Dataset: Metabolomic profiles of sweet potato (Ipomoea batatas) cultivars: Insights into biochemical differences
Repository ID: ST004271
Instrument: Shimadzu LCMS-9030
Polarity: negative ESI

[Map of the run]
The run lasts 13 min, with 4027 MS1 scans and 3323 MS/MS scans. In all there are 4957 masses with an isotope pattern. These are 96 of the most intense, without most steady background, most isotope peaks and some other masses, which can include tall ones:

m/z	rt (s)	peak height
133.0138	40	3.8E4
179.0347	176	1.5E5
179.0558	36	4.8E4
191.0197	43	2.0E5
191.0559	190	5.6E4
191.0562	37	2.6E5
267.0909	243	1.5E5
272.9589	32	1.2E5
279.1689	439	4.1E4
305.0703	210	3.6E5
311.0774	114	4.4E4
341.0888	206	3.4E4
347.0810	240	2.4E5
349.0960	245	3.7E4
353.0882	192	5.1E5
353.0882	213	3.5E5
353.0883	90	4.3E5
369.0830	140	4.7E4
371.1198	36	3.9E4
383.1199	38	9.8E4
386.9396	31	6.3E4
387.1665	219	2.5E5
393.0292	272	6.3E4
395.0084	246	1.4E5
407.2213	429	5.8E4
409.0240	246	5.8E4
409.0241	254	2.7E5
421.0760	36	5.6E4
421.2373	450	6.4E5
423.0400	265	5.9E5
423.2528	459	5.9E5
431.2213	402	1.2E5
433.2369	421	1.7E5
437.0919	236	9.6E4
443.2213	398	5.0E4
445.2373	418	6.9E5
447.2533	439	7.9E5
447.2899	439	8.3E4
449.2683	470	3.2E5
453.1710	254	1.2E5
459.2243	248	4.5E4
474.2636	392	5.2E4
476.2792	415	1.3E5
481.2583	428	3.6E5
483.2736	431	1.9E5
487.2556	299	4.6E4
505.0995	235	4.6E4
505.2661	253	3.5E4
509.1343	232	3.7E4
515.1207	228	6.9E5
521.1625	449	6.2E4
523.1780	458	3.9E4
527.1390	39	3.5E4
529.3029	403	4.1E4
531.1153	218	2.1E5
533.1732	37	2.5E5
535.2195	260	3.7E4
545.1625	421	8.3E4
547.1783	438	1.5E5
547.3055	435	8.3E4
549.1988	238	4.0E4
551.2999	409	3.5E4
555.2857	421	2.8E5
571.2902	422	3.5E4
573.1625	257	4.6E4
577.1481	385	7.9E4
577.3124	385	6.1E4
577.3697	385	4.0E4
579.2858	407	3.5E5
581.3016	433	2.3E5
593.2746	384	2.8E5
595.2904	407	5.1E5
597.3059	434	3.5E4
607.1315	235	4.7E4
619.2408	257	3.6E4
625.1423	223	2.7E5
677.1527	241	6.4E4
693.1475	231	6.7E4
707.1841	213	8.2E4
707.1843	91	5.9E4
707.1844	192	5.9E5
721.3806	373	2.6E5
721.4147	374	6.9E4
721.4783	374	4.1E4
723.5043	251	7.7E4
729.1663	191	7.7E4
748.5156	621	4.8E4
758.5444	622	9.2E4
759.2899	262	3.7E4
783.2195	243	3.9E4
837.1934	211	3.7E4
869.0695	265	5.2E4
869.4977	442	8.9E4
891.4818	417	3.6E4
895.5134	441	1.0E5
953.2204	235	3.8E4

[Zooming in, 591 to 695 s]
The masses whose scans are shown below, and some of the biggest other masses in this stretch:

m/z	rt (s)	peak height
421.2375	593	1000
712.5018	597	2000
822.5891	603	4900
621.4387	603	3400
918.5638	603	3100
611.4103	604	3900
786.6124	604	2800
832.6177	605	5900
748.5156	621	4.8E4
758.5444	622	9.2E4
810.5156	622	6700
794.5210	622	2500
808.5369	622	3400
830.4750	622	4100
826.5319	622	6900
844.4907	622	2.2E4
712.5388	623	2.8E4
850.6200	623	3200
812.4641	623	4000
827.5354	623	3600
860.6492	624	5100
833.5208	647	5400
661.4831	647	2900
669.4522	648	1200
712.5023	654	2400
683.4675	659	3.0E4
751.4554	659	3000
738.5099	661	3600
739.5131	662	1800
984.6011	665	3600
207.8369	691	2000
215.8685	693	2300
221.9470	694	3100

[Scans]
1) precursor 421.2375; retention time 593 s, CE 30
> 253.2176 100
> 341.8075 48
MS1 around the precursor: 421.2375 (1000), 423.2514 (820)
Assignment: Ion C20H38O7P-, likely [M-H]- of C20H39O7P; structure open. A better scan would help confirm this.
Assigned peaks:
253.2176: C16H29O2-
Possible structures for C20H39O7P [M-H]- (probability):
CCCCCCC=CCCCCCCCC(=O)OCC(O)COP(=O)(O)OC (in silico) 0.10
something else 0.90

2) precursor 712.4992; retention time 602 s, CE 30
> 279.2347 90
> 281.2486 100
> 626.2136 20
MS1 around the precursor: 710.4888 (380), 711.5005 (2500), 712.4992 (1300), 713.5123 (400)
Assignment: The ion is C40H72O8P-. What was isolated is the M+1 isotope of that ion.

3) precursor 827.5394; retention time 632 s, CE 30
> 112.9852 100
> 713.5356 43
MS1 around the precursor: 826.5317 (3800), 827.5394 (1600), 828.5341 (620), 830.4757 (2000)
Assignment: Tentative composition C50H77NaO6P-. Another ion of the same compound would help confirm this.

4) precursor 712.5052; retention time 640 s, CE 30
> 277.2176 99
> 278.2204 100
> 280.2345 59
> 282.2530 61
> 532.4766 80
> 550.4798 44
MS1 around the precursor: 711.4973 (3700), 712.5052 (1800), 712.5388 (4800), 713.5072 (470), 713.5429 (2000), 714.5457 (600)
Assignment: Tentative composition C40H72O8P-. What was isolated is the M+1 isotope of that ion. The spectrum may be mixed.

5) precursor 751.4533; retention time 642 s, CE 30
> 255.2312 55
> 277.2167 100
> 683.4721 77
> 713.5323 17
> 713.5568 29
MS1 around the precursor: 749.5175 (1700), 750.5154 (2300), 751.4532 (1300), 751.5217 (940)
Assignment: Tentative composition C39H69NaO10P-. Another ion of the same compound would help confirm this.

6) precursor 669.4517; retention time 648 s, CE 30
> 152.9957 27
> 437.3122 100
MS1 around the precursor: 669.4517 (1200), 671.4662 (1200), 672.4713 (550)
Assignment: The ion is C37H66O8P-. A better scan would help confirm this.

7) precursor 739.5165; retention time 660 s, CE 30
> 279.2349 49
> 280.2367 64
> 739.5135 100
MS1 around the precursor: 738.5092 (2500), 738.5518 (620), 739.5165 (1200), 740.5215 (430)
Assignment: Tentative composition C41H73NO8P-. What was isolated is the M+1 isotope of that ion.

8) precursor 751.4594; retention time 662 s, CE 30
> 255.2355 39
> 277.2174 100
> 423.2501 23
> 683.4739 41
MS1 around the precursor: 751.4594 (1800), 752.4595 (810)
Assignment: [M+HCOO]- of C40H67O8P; a weak lead is CCC=CCC=CCC=CCCCCCCCC(=O)OCC(COP(=O)(O)OC)OC(=O)CCCCCCCC=CCC=CCC=CCC or something close to it. Another ion of the same compound would help confirm this.
Assigned peaks:
277.2174: C18H29O2-
423.2501: C20H40O7P-

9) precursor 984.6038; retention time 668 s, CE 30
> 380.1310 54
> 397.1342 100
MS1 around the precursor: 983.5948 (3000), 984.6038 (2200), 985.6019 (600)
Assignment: Ion C55H86NO14-, likely [M-H]- of C55H87NO14; structure open. A better scan would help confirm this.
Assigned peaks:
380.1310: C15H24O11-•
397.1342: C15H25O12-
Possible structures for C55H87NO14 [M-H]- (probability):
Umirolimus, CCOCCOC1CCC(CC(C)C2CC(=O)C(C)C=C(C)C(O)C(OC)C(=O)C(C)CC(C)C=CC=CC=C(C)C(OC)CC3CCC(C)C(O)(O3)C(=O)C(=O)N3CCCCC3C(=O)O2)CC1OC 0.26
something else 0.74

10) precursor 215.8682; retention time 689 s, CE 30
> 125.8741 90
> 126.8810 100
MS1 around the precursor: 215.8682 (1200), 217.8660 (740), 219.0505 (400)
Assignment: Reads as inorganic or metal-containing ion.

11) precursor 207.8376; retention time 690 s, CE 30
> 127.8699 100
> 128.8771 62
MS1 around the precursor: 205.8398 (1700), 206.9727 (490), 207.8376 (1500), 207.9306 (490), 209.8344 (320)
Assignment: Reads as inorganic or metal-containing ion. A better scan would help confirm this.

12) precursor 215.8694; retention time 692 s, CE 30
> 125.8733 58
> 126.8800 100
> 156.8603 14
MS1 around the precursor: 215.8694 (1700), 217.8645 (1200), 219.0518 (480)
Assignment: Reads as inorganic or metal-containing ion. A better scan would help confirm this.

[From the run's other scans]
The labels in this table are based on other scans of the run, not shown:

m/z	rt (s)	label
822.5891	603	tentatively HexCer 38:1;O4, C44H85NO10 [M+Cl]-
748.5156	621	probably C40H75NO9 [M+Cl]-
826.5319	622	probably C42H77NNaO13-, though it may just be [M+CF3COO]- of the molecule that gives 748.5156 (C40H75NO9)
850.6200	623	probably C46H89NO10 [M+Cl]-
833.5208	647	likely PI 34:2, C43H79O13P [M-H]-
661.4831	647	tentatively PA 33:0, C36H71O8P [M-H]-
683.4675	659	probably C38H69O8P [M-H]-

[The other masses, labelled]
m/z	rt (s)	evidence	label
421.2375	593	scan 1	probably C20H39O7P [M-H]-
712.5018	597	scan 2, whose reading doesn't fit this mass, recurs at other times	not assigned (perhaps background, or a peak's tail)
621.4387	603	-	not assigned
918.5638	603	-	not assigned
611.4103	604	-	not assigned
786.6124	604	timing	probably [M-H]- of the molecule that gives 822.5891 (tentatively HexCer 38:1;O4)
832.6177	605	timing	probably [M+HCOO]- of the molecule that gives 822.5891 (tentatively HexCer 38:1;O4)
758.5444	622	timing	probably [M+HCOO]- of the molecule that gives 748.5156 (C40H75NO9)
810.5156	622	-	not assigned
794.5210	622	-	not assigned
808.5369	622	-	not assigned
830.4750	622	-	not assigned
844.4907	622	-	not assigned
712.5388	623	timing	probably [M-H]- of the molecule that gives 748.5156 (C40H75NO9)
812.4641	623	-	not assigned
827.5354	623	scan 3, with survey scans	probably an isotope peak of 826.5319, and not the ion that its scan alone suggests
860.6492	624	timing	probably [M+HCOO]- of the molecule that gives 850.6200 (C46H89NO10)
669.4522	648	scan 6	probably C37H66O8P-
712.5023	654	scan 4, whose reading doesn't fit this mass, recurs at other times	not assigned (perhaps background, or a peak's tail)
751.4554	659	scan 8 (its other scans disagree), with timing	tentatively CCC=CCC=CCC=CCCCCCCCC(=O)OCC(COP(=O)(O)OC)OC(=O)CCCCCCCC=CCC=CCC=CCC or an isomer, C40H67O8P [M+HCOO]-, though it may just be [M-H+HCOONa]- of the molecule that gives 683.4675 (C38H69O8P)
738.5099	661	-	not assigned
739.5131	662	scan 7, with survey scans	probably an isotope peak of 738.5099
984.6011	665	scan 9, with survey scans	probably an isotope peak of 983.5977, and not the ion that its scan alone suggests
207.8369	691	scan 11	probably an inorganic or metal-containing ion
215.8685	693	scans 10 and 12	probably an inorganic or metal-containing ion
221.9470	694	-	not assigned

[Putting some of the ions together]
- At 603 s, 3 masses probably come from one molecule, tentatively HexCer 38:1;O4 (C44H85NO10): 822.5891 [M+Cl]-, 786.6124 [M-H]- and 832.6177 [M+HCOO]-.
- At 621 s, 3 masses probably come from one molecule, C40H75NO9: 748.5156 [M+Cl]-, 712.5388 [M-H]- and 758.5444 [M+HCOO]-.
- At 623 s, 2 masses probably come from one molecule, C46H89NO10: 850.6200 [M+Cl]- and 860.6492 [M+HCOO]-.